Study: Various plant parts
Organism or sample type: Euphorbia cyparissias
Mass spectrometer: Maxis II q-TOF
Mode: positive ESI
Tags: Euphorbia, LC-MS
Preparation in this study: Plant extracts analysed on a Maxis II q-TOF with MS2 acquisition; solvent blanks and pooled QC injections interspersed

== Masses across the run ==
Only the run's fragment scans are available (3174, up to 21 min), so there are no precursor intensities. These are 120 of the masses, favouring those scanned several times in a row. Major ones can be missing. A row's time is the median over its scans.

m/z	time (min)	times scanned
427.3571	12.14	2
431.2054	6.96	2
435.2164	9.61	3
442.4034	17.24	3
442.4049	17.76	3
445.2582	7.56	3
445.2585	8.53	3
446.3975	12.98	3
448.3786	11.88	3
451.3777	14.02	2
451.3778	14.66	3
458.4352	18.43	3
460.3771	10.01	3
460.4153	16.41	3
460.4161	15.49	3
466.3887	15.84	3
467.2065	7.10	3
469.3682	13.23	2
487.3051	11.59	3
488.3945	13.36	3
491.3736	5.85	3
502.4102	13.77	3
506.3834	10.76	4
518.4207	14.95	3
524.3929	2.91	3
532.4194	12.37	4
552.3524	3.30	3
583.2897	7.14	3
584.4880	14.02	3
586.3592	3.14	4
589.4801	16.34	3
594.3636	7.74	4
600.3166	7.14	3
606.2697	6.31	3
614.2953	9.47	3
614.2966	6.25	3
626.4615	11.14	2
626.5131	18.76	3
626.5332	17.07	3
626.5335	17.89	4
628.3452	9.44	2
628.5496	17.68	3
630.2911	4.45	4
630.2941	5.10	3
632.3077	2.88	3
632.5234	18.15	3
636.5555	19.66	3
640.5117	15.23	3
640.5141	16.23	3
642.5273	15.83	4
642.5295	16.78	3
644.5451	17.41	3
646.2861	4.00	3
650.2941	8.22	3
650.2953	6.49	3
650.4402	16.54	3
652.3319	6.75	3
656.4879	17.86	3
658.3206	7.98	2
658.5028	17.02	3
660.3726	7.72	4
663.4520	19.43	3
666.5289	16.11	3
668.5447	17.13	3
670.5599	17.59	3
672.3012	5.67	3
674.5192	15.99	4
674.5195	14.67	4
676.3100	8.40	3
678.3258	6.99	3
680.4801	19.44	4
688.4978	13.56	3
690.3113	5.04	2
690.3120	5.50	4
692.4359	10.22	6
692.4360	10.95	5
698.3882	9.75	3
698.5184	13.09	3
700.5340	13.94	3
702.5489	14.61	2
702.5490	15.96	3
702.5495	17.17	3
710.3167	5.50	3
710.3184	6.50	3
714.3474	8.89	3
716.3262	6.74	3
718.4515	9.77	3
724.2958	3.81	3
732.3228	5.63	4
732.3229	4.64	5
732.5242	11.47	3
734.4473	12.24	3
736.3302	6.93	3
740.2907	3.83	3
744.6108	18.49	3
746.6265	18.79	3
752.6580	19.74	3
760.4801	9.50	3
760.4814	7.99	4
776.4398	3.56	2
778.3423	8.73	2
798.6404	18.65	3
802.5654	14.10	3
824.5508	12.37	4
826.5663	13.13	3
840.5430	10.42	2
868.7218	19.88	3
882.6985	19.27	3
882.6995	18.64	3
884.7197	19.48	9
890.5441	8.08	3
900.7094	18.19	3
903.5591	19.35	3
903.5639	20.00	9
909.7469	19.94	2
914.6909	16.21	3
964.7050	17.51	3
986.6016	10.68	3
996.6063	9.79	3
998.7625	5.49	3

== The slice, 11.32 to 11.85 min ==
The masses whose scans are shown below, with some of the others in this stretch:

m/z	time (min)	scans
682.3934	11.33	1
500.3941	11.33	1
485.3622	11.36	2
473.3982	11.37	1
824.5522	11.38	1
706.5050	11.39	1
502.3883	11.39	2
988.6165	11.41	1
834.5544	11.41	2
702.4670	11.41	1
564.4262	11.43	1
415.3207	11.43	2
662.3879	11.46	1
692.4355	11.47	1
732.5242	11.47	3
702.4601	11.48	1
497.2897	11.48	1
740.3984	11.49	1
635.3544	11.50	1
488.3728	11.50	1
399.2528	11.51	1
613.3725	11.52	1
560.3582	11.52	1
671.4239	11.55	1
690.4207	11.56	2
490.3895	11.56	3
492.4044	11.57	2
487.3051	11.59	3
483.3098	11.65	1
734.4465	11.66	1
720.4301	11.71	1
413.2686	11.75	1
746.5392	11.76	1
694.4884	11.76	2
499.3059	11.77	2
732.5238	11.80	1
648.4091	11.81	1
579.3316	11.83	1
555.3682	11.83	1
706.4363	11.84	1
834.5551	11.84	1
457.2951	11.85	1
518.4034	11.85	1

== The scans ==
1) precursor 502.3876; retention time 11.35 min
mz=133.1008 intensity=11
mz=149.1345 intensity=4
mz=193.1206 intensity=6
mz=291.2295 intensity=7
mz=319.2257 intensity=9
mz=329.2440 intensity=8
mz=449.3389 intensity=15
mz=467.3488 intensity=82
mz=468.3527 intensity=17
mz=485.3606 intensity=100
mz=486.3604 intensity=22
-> Composition C31H52NO4+; not identified further. Estimated probability 1.00.
Peak assignments:
193.1206 = C12H17O2+
291.2295 = C19H31O2+
319.2257 = C20H31O3+
329.2440 = C22H33O2+
449.3389 = C31H45O2+ loss of 2 H2O + NH3
467.3488 = C31H47O3+ loss of H2O + NH3
485.3606 = C31H49O4+ loss of NH3
486.3604 = C30H48NO4+ loss of CH4

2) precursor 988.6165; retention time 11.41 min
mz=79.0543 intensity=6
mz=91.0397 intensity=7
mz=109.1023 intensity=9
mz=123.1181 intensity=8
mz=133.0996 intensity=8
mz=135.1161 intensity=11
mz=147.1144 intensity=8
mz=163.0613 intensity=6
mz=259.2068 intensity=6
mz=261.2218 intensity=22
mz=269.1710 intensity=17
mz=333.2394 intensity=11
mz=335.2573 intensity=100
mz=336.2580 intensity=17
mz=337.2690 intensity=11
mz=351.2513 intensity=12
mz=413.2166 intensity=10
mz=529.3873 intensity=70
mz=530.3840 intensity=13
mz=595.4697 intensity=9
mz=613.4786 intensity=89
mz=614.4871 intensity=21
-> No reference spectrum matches. No confident formula. Fragments with one fitting formula: 123.1181 C9H15+, 109.1023 C8H13+.

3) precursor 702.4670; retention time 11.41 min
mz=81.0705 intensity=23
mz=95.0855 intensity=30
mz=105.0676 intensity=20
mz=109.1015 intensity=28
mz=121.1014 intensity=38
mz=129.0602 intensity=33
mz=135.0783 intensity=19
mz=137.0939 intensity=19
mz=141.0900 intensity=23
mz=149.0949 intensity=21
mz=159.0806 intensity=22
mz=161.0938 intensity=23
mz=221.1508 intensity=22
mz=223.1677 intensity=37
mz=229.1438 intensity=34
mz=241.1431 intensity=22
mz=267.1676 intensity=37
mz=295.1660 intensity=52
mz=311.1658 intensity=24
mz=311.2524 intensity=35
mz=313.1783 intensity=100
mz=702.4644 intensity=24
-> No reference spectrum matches. No confident formula. Fragments with one fitting formula: 109.1015 C8H13+, 81.0705 C6H9+.

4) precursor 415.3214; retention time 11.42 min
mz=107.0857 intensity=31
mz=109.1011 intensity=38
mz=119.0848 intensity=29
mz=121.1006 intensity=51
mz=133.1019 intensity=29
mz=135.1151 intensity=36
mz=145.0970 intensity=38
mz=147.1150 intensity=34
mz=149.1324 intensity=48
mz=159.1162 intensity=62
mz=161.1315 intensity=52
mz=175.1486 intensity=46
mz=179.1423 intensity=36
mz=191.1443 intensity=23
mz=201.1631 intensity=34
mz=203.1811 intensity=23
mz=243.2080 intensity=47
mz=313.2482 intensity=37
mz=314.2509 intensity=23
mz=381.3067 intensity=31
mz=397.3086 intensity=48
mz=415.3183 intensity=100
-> Composition C27H43O3+; not identified further. Estimated probability 0.95.
Peak assignments:
107.0857 = C8H11+
109.1011 = C8H13+
119.0848 = C9H11+
135.1151 = C10H15+
147.1150 = C11H15+
149.1324 = C11H17+
159.1162 = C12H15+
161.1315 = C12H17+
175.1486 = C13H19+
179.1423 = C12H19O+
191.1443 = C13H19O+
201.1631 = C15H21+
203.1811 = C15H23+
243.2080 = C18H27+
397.3086 = C27H41O2+ loss of H2O
415.3183 = precursor

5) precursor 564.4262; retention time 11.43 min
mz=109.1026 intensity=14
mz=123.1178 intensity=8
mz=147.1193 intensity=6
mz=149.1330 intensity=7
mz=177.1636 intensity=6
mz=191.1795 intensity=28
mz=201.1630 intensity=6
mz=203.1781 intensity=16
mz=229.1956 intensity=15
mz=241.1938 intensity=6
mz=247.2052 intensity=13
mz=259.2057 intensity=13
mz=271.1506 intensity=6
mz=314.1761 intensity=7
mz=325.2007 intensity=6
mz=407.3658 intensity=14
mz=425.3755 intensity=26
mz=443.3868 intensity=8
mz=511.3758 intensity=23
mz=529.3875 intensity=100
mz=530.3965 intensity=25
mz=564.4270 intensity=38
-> C33H58NO6+; most likely C33H54O6 as [M+NH4]+. No structure assigned. Estimated probability 0.97.
Peak assignments:
109.1026 = C8H13+
123.1178 = C9H15+
149.1330 = C11H17+
177.1636 = C13H21+
191.1795 = C14H23+
201.1630 = C15H21+
203.1781 = C15H23+
229.1956 = C17H25+
241.1938 = C18H25+
247.2052 = C17H27O+
259.2057 = C18H27O+
325.2007 = C18H29O5+
407.3658 = C30H47+
425.3755 = C30H49O+
443.3868 = C30H51O2+
511.3758 = C33H51O4+ loss of 2 H2O + NH3
529.3875 = C33H53O5+ loss of H2O + NH3
564.4270 = precursor

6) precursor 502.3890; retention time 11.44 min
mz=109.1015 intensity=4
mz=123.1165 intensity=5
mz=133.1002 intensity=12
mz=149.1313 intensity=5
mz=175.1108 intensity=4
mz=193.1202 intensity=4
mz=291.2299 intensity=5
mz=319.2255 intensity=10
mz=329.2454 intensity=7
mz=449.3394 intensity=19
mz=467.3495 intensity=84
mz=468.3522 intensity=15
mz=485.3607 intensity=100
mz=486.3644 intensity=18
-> C31H52NO4+; most likely C31H48O4 as [M+NH4]+. No structure assigned. Estimated probability 0.99.
Peak assignments:
109.1015 = C8H13+
123.1165 = C9H15+
149.1313 = C11H17+
175.1108 = C12H15O+
193.1202 = C12H17O2+
291.2299 = C19H31O2+
319.2255 = C20H31O3+
329.2454 = C22H33O2+
449.3394 = C31H45O2+ loss of 2 H2O + NH3
467.3495 = C31H47O3+ loss of H2O + NH3
485.3607 = C31H49O4+ loss of NH3

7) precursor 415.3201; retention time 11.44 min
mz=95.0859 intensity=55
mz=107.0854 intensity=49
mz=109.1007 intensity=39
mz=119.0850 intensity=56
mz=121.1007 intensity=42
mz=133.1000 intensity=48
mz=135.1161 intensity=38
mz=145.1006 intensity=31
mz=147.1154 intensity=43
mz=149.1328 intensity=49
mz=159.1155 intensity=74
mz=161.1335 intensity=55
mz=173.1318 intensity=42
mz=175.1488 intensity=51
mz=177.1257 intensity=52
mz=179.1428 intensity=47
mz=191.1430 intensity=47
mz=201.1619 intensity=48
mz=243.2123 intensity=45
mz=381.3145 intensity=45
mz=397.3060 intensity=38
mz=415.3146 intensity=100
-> Composition C27H43O3+; not identified further. Estimated probability 0.98.
Peak assignments:
95.0859 = C7H11+
107.0854 = C8H11+
109.1007 = C8H13+
119.0850 = C9H11+
135.1161 = C10H15+
145.1006 = C11H13+
147.1154 = C11H15+
149.1328 = C11H17+
159.1155 = C12H15+
161.1335 = C12H17+
173.1318 = C13H17+
175.1488 = C13H19+
177.1257 = C12H17O+
179.1428 = C12H19O+
191.1430 = C13H19O+
201.1619 = C15H21+
243.2123 = C18H27+
397.3060 = C27H41O2+ loss of H2O

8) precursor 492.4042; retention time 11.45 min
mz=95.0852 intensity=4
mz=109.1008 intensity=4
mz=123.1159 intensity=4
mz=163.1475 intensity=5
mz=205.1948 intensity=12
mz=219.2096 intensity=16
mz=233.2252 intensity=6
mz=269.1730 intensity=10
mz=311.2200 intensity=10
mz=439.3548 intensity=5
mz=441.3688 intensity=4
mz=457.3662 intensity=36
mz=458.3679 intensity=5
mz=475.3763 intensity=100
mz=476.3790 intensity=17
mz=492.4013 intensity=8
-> Composition C30H54NO4+; not identified further. Estimated probability 1.00.
Peak assignments:
95.0852 = C7H11+
109.1008 = C8H13+
123.1159 = C9H15+
163.1475 = C12H19+
205.1948 = C15H25+
219.2096 = C16H27+
233.2252 = C17H29+
269.1730 = C15H25O4+
311.2200 = C18H31O4+
439.3548 = C30H47O2+ loss of 2 H2O + NH3
457.3662 = C30H49O3+ loss of H2O + NH3
475.3763 = C30H51O4+ loss of NH3
492.4013 = precursor

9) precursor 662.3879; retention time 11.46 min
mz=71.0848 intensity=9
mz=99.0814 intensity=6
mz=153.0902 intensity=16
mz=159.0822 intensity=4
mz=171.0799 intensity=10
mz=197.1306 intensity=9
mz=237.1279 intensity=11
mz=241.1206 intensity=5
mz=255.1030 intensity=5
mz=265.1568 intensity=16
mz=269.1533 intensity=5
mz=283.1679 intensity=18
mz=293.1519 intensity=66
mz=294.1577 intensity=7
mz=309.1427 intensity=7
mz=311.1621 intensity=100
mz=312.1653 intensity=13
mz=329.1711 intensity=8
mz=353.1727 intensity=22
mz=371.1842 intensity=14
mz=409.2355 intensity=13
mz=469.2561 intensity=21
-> Tentative composition C36H56NO10+. Estimated probability 0.59.
Peak assignments:
71.0848 = C5H11+
99.0814 = C6H11O+
153.0902 = C9H13O2+
171.0799 = C12H11O+
197.1306 = C15H17+
237.1279 = C17H17O+
241.1206 = C16H17O2+
255.1030 = C16H15O3+
265.1568 = C19H21O+
269.1533 = C18H21O2+
283.1679 = C19H23O2+
293.1519 = C20H21O2+
311.1621 = C20H23O3+
329.1711 = C20H25O4+
353.1727 = C22H25O4+
371.1842 = C22H27O5+
409.2355 = C26H33O4+
469.2561 = C28H37O6+
Chance of each structure for C36H52O10 [M+NH4]+:
CCCCCCCC(O)C(O)C=CC=CC(=O)OC1C(C)C2(O)C(C=C(CO)CC3(O)C(=O)C(C)=CC32)C2C(C)(C)C12OC(C)=O, p=0.19
something else, p=0.81

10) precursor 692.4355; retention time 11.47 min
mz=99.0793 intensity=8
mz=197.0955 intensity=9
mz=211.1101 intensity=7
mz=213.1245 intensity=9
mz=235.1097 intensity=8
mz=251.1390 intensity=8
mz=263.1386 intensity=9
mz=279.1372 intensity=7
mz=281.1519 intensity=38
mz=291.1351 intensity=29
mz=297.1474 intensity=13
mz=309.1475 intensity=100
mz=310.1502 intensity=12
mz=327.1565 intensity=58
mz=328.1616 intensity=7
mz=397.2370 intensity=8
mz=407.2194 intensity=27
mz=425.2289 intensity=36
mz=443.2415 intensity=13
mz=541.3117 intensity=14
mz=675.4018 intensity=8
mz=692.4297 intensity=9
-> Composition C38H62NO10+; not identified further. Estimated probability 0.98. Class: Prenol lipids.
Peak assignments:
99.0793 = C6H11O+
197.0955 = C14H13O+
211.1101 = C15H15O+
213.1245 = C15H17O+
235.1097 = C17H15O+
279.1372 = C19H19O2+
281.1519 = C19H21O2+
291.1351 = C20H19O2+
297.1474 = C19H21O3+
309.1475 = C20H21O3+
327.1565 = C20H23O4+
397.2370 = C25H33O4+
443.2415 = C26H35O6+
675.4018 = C38H59O10+ loss of NH3
692.4297 = precursor

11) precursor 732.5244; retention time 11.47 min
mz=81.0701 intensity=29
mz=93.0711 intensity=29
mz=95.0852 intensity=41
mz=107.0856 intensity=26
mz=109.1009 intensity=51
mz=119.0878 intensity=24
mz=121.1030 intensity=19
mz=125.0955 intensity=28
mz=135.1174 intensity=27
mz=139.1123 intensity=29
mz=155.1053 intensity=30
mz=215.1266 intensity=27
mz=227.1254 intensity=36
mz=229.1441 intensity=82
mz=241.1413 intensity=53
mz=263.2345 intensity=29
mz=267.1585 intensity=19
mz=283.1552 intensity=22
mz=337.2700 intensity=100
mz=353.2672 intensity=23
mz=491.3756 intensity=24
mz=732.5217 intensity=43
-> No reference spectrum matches. Candidate ion formulas, none certain: C39H74NO11+ 0.19. Fragments with one fitting formula: 135.1174 C10H15+, 93.0711 C7H9+.

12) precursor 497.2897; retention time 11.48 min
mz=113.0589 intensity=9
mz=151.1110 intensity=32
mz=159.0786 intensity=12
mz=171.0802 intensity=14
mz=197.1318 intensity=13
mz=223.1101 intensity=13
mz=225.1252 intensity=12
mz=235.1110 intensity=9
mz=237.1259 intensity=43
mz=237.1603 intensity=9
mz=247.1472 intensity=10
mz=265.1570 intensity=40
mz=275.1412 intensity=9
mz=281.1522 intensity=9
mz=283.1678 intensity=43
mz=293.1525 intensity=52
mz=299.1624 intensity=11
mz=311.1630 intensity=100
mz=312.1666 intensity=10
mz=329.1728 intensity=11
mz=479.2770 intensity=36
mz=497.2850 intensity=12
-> Composition C30H41O6+; not identified further. Estimated probability 0.96.
Peak assignments:
113.0589 = C6H9O2+
151.1110 = C10H15O+
159.0786 = C11H11O+
171.0802 = C12H11O+
197.1318 = C15H17+
223.1101 = C16H15O+
225.1252 = C16H17O+
235.1110 = C17H15O+
237.1259 = C17H17O+
247.1472 = C19H19+
265.1570 = C19H21O+
275.1412 = C20H19O+
281.1522 = C19H21O2+
283.1678 = C19H23O2+
293.1525 = C20H21O2+
299.1624 = C19H23O3+
311.1630 = C20H23O3+
329.1728 = C20H25O4+
479.2770 = C30H39O5+ loss of H2O
497.2850 = precursor

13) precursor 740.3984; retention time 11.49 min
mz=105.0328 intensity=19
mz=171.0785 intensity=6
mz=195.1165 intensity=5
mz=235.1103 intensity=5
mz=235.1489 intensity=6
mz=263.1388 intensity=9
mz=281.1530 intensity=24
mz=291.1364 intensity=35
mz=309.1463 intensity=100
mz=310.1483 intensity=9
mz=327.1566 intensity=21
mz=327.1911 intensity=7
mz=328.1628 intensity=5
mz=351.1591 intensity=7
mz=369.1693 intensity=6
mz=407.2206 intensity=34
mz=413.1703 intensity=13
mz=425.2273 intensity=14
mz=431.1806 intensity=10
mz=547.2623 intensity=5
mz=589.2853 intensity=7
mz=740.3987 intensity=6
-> C41H58NO11+; most likely C41H54O11 as [M+NH4]+. No structure assigned. Estimated probability 0.97. Class: Prenol lipids.
Peak assignments:
105.0328 = C7H5O+
171.0785 = C12H11O+
195.1165 = C15H15+
235.1103 = C17H15O+
235.1489 = C18H19+
281.1530 = C19H21O2+
291.1364 = C20H19O2+
309.1463 = C20H21O3+
327.1566 = C20H23O4+
327.1911 = C21H27O3+
351.1591 = C22H23O4+
369.1693 = C22H25O5+
407.2206 = C26H31O4+
425.2273 = C26H33O5+
431.1806 = C27H27O5+
547.2623 = C33H39O7+
740.3987 = precursor

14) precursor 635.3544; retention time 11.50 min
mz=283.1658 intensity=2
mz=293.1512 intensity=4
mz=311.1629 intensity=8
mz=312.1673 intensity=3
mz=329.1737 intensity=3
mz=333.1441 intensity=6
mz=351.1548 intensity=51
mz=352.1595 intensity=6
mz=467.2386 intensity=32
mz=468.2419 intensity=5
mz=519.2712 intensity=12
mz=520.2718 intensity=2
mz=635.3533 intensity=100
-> Tentative composition C36H52NaO8+. Estimated probability 0.57.
Peak assignments:
519.2712 = C30H40NaO6+
635.3533 = precursor
Chance of each structure for C36H52O8 [M+Na]+:
Sapinsignoid D, CCCCCCCCC=CC=CCC(=O)OC12CC(C)C3(O)C(C=C(CO)CC4(O)C(=O)C(C)=CC43)C1C2(C)COC(C)=O, p=0.10
CCCCCCCCCC=CC=CC(=O)OC12CC(C)C3(O)C(C=C(CO)CC4(O)C(=O)C(C)=CC43)C1C2(C)COC(C)=O, p=0.04
Nemadectin, CC1=CCC2CC(CC3(CC(O)C(C)C(C(C)=CC(C)C)O3)O2)OC(=O)C2C=C(C)C(O)C3OCC(=CC=CC(C)C1)C23O, p=0.04
something else, p=0.82

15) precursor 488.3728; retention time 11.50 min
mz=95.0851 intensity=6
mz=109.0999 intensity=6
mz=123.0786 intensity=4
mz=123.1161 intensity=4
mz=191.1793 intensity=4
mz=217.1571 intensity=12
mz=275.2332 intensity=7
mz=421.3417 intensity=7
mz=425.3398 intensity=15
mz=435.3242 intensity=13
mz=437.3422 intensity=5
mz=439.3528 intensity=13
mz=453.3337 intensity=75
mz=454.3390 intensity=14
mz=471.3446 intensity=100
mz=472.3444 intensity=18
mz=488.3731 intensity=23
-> C30H50NO4+; most likely C30H46O4 as [M+NH4]+. No structure assigned. Estimated probability 0.94.
Peak assignments:
95.0851 = C7H11+
109.0999 = C8H13+
123.0786 = C8H11O+
123.1161 = C9H15+
191.1793 = C14H23+
217.1571 = C15H21O+
275.2332 = C19H31O+
425.3398 = C29H45O2+ loss of CH5NO2
435.3242 = C30H43O2+ loss of 2 H2O + NH3
453.3337 = C30H45O3+ loss of H2O + NH3
471.3446 = C30H47O4+ loss of NH3
472.3444 = C29H46NO4+ loss of CH4
488.3731 = precursor

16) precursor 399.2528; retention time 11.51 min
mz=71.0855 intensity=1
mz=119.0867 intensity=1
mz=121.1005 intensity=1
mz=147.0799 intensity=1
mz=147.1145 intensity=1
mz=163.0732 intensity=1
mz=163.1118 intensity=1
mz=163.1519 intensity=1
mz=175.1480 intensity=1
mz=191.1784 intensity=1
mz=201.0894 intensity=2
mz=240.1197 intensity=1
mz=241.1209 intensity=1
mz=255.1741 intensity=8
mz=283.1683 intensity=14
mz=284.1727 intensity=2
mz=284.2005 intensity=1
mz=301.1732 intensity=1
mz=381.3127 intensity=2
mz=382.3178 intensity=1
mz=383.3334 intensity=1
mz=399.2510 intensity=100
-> Tentative composition C25H35O4+. A better scan would help confirm this. Estimated probability 0.79.
Peak assignments:
71.0855 = C5H11+
119.0867 = C9H11+
147.0799 = C10H11O+
163.0732 = C10H11O2+
163.1118 = C11H15O+
175.1480 = C13H19+
191.1784 = C14H23+
201.0894 = C13H13O2+
241.1209 = C16H17O2+
255.1741 = C18H23O+
283.1683 = C19H23O2+
399.2510 = precursor

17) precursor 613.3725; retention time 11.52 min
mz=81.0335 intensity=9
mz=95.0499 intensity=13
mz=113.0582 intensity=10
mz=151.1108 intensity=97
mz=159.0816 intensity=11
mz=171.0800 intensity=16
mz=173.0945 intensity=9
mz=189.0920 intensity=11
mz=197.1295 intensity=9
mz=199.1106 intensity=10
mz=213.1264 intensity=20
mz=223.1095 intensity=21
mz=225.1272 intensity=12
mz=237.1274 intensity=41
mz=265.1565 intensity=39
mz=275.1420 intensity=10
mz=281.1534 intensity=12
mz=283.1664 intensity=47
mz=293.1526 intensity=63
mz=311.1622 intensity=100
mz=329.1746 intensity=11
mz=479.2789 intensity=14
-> Tentative composition C36H53O8+. Estimated probability 0.65.
Peak assignments:
81.0335 = C5H5O+
95.0499 = C6H7O+
113.0582 = C6H9O2+
151.1108 = C10H15O+
159.0816 = C11H11O+
171.0800 = C12H11O+
173.0945 = C12H13O+
189.0920 = C12H13O2+
199.1106 = C14H15O+
213.1264 = C15H17O+
223.1095 = C16H15O+
225.1272 = C16H17O+
237.1274 = C17H17O+
265.1565 = C19H21O+
275.1420 = C20H19O+
281.1534 = C19H21O2+
283.1664 = C19H23O2+
293.1526 = C20H21O2+
311.1622 = C20H23O3+
329.1746 = C20H25O4+
479.2789 = C30H39O5+
Chance of each structure for C36H52O8 [M+H]+:
Sapinsignoid D, CCCCCCCCC=CC=CCC(=O)OC12CC(C)C3(O)C(C=C(CO)CC4(O)C(=O)C(C)=CC43)C1C2(C)COC(C)=O, p=0.20
CCCCCCCCCC=CC=CC(=O)OC12CC(C)C3(O)C(C=C(CO)CC4(O)C(=O)C(C)=CC43)C1C2(C)COC(C)=O, p=0.09
Nemadectin, CC1=CCC2CC(CC3(CC(O)C(C)C(C(C)=CC(C)C)O3)O2)OC(=O)C2C=C(C)C(O)C3OCC(=CC=CC(C)C1)C23O, p=0.05
something else, p=0.66

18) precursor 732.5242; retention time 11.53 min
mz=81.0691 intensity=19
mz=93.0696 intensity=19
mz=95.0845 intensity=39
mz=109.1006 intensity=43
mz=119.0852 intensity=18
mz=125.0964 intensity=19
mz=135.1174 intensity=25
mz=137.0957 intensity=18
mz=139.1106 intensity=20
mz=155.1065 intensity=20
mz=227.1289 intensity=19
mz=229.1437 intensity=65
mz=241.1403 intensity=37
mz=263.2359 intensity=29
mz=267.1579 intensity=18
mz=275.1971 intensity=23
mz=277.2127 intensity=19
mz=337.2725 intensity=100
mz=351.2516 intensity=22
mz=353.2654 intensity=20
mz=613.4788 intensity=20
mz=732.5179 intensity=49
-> Tentative composition C39H74NO11+. Estimated probability 0.53.
Peak assignments:
81.0691 = C6H9+
93.0696 = C7H9+
95.0845 = C7H11+
109.1006 = C8H13+
119.0852 = C9H11+
125.0964 = C8H13O+
135.1174 = C10H15+
137.0957 = C9H13O+
139.1106 = C9H15O+
155.1065 = C9H15O2+
227.1289 = C12H19O4+
229.1437 = C12H21O4+
241.1403 = C13H21O4+
263.2359 = C18H31O+
267.1579 = C15H23O4+
275.1971 = C18H27O2+
277.2127 = C18H29O2+
337.2725 = C21H37O3+
351.2516 = C21H35O4+
353.2654 = C21H37O4+
732.5179 = precursor

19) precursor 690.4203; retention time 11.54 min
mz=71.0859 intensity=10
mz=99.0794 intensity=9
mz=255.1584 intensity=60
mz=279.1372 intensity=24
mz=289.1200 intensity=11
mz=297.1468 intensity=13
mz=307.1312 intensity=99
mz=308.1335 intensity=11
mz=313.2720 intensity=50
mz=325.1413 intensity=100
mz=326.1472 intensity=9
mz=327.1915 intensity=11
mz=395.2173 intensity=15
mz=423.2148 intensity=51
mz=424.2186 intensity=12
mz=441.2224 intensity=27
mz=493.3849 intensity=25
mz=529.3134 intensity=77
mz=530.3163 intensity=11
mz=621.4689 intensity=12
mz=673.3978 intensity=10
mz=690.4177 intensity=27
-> C38H60NO10+; most likely C38H56O10 as [M+NH4]+. No structure assigned. Estimated probability 0.81.
Peak assignments:
71.0859 = C5H11+
99.0794 = C6H11O+
255.1584 = C14H23O4+
279.1372 = C19H19O2+
289.1200 = C20H17O2+
297.1468 = C19H21O3+
307.1312 = C20H19O3+
313.2720 = C19H37O3+
325.1413 = C20H21O4+
327.1915 = C21H27O3+
395.2173 = C25H31O4+
441.2224 = C26H33O6+
529.3134 = C31H45O7+
673.3978 = C38H57O10+ loss of NH3
690.4177 = precursor

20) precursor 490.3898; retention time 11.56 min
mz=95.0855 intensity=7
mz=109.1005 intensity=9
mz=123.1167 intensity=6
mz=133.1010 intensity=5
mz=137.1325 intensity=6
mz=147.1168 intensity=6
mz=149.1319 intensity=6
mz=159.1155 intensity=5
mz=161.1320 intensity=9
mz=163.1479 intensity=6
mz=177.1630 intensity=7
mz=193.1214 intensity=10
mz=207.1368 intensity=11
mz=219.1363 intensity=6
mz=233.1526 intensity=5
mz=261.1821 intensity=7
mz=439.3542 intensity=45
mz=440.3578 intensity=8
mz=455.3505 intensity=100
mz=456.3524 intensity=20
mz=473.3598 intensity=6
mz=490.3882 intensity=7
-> C30H52NO4+; most likely C30H48O4 as [M+NH4]+. No structure assigned. Estimated probability 0.94. Class: Prenol lipids.
Peak assignments:
95.0855 = C7H11+
109.1005 = C8H13+
123.1167 = C9H15+
137.1325 = C10H17+
147.1168 = C11H15+
149.1319 = C11H17+
159.1155 = C12H15+
161.1320 = C12H17+
163.1479 = C12H19+
177.1630 = C13H21+
193.1214 = C12H17O2+
207.1368 = C13H19O2+
219.1363 = C14H19O2+
233.1526 = C15H21O2+
261.1821 = C17H25O2+
455.3505 = C30H47O3+ loss of H2O + NH3
473.3598 = C30H49O4+ loss of NH3
490.3882 = precursor

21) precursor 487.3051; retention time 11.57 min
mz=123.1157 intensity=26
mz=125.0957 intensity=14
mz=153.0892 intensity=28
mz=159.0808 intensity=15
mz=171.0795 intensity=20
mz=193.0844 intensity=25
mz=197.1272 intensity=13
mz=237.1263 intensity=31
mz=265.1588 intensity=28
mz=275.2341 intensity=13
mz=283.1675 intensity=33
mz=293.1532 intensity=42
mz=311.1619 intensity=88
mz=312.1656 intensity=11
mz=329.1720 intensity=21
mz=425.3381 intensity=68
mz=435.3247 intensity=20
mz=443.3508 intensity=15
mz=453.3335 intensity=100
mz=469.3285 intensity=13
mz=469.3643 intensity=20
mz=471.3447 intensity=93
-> Tentative composition C29H43O6+. Some main peaks are unassigned, so the spectrum may be mixed.

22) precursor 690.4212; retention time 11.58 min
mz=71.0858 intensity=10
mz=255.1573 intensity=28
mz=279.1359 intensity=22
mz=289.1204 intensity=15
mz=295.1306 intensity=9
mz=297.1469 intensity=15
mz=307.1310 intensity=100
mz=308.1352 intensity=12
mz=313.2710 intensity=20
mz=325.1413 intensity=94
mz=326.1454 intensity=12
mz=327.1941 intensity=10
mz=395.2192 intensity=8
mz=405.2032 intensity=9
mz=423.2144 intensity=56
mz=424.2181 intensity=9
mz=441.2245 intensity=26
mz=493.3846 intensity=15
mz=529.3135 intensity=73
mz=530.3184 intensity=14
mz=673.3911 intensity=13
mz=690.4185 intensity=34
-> C38H60NO10+; most likely C38H56O10 as [M+NH4]+. No structure assigned. Estimated probability 0.81.
Peak assignments:
71.0858 = C5H11+
255.1573 = C14H23O4+
279.1359 = C19H19O2+
289.1204 = C20H17O2+
295.1306 = C19H19O3+
297.1469 = C19H21O3+
307.1310 = C20H19O3+
313.2710 = C19H37O3+
325.1413 = C20H21O4+
327.1941 = C21H27O3+
395.2192 = C25H31O4+
441.2245 = C26H33O6+
529.3135 = C31H45O7+
673.3911 = C38H57O10+ loss of NH3
690.4185 = precursor

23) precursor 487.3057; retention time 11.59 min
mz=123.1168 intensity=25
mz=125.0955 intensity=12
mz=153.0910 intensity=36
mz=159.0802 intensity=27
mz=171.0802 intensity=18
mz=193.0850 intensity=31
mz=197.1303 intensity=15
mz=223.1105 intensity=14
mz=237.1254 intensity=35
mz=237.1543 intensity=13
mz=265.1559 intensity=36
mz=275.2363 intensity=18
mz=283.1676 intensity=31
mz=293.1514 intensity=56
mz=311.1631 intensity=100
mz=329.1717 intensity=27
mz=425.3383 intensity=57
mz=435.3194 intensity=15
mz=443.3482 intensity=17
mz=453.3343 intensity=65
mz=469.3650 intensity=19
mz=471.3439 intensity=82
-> Tentative composition C29H43O6+. Estimated probability 0.63.
Peak assignments:
123.1168 = C9H15+
125.0955 = C8H13O+
153.0910 = C9H13O2+
159.0802 = C11H11O+
171.0802 = C12H11O+
193.0850 = C11H13O3+
197.1303 = C15H17+
223.1105 = C16H15O+
237.1254 = C17H17O+
265.1559 = C19H21O+
275.2363 = C19H31O+
283.1676 = C19H23O2+
311.1631 = C20H23O3+
329.1717 = C20H25O4+

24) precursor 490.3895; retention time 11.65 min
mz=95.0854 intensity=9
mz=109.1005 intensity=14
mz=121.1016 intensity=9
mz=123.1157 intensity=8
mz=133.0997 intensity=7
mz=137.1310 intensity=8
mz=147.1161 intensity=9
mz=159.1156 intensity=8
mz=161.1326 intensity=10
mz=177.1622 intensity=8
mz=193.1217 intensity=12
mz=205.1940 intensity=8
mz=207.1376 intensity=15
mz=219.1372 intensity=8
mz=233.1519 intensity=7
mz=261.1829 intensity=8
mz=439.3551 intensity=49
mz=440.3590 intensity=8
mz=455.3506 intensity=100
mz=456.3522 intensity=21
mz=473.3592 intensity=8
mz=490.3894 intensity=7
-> C30H52NO4+; most likely C30H48O4 as [M+NH4]+. No structure assigned. Estimated probability 0.94.
Peak assignments:
95.0854 = C7H11+
109.1005 = C8H13+
123.1157 = C9H15+
137.1310 = C10H17+
147.1161 = C11H15+
159.1156 = C12H15+
161.1326 = C12H17+
177.1622 = C13H21+
193.1217 = C12H17O2+
205.1940 = C15H25+
207.1376 = C13H19O2+
219.1372 = C14H19O2+
233.1519 = C15H21O2+
261.1829 = C17H25O2+
455.3506 = C30H47O3+ loss of H2O + NH3
473.3592 = C30H49O4+ loss of NH3
490.3894 = precursor

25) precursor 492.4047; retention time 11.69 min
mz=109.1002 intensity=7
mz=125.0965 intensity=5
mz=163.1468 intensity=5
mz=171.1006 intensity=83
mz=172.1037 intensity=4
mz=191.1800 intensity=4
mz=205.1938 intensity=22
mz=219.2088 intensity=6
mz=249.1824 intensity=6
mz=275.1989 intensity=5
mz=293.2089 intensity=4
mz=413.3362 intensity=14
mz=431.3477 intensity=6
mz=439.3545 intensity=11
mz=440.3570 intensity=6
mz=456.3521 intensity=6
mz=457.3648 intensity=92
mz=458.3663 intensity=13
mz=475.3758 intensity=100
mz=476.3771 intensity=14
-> Composition C30H54NO4+; not identified further. Estimated probability 1.00.
Peak assignments:
109.1002 = C8H13+
125.0965 = C8H13O+
163.1468 = C12H19+
171.1006 = C9H15O3+
191.1800 = C14H23+
205.1938 = C15H25+
219.2088 = C16H27+
249.1824 = C16H25O2+
275.1989 = C18H27O2+
293.2089 = C18H29O3+
413.3362 = C28H45O2+
431.3477 = C28H47O3+ loss of C2H7NO
439.3545 = C30H47O2+ loss of 2 H2O + NH3
457.3648 = C30H49O3+ loss of H2O + NH3
475.3758 = C30H51O4+ loss of NH3

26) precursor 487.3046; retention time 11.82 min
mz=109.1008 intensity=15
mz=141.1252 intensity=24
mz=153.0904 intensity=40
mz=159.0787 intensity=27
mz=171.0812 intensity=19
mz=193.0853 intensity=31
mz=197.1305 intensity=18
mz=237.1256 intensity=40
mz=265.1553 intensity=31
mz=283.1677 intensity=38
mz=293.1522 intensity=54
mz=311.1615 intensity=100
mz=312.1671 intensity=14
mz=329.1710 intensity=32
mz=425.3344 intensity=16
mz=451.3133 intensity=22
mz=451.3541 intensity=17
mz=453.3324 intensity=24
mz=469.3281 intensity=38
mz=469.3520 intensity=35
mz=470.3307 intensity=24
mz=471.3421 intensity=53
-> Tentative composition C29H43O6+. Estimated probability 0.54.
Peak assignments:
109.1008 = C8H13+
153.0904 = C9H13O2+
159.0787 = C11H11O+
171.0812 = C12H11O+
193.0853 = C11H13O3+
197.1305 = C15H17+
237.1256 = C17H17O+
265.1553 = C19H21O+
283.1677 = C19H23O2+
311.1615 = C20H23O3+
329.1710 = C20H25O4+

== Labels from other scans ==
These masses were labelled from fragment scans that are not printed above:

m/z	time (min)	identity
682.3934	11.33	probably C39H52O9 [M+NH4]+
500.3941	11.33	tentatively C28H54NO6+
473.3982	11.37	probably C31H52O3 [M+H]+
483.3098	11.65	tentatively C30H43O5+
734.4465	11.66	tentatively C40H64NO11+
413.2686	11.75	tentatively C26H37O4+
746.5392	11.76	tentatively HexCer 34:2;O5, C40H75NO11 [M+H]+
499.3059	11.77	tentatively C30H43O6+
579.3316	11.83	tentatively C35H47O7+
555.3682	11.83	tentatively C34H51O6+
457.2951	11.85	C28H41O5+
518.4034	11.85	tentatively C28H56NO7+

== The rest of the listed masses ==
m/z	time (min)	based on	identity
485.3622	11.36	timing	probably [M+H]+ of the molecule that gives 502.3883 (C31H48O4)
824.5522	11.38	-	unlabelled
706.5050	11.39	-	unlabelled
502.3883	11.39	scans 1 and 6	probably C31H48O4 [M+NH4]+
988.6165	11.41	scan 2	unlabelled
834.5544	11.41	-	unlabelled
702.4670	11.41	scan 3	unlabelled
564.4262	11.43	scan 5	probably C33H54O6 [M+NH4]+
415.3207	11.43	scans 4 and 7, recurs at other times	C27H43O3+ (perhaps background, or a peak's tail)
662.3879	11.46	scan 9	tentatively C36H56NO10+
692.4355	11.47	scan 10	C38H62NO10+
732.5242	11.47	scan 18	tentatively C39H74NO11+
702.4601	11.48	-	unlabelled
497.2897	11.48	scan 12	C30H41O6+
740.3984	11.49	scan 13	probably C41H54O11 [M+NH4]+
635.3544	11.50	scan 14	tentatively C36H52NaO8+
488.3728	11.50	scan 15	probably C30H46O4 [M+NH4]+
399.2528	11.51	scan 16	tentatively C25H35O4+
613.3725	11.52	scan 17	tentatively C36H53O8+
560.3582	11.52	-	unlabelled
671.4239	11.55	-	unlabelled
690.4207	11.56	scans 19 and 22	probably C38H56O10 [M+NH4]+
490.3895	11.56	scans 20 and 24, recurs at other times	probably C30H48O4 [M+NH4]+ (perhaps background, or a peak's tail)
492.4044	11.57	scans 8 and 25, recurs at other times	C30H54NO4+ (perhaps background, or a peak's tail)
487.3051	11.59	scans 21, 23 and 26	tentatively C29H43O6+ (the spectrum may be mixed)
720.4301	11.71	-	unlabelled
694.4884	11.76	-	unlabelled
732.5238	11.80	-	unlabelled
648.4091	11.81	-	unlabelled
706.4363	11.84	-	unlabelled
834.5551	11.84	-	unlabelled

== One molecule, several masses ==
- At 11.39 min, 2 masses probably come from one molecule, C31H48O4: 502.3883 [M+NH4]+ and 485.3622 [M+H]+.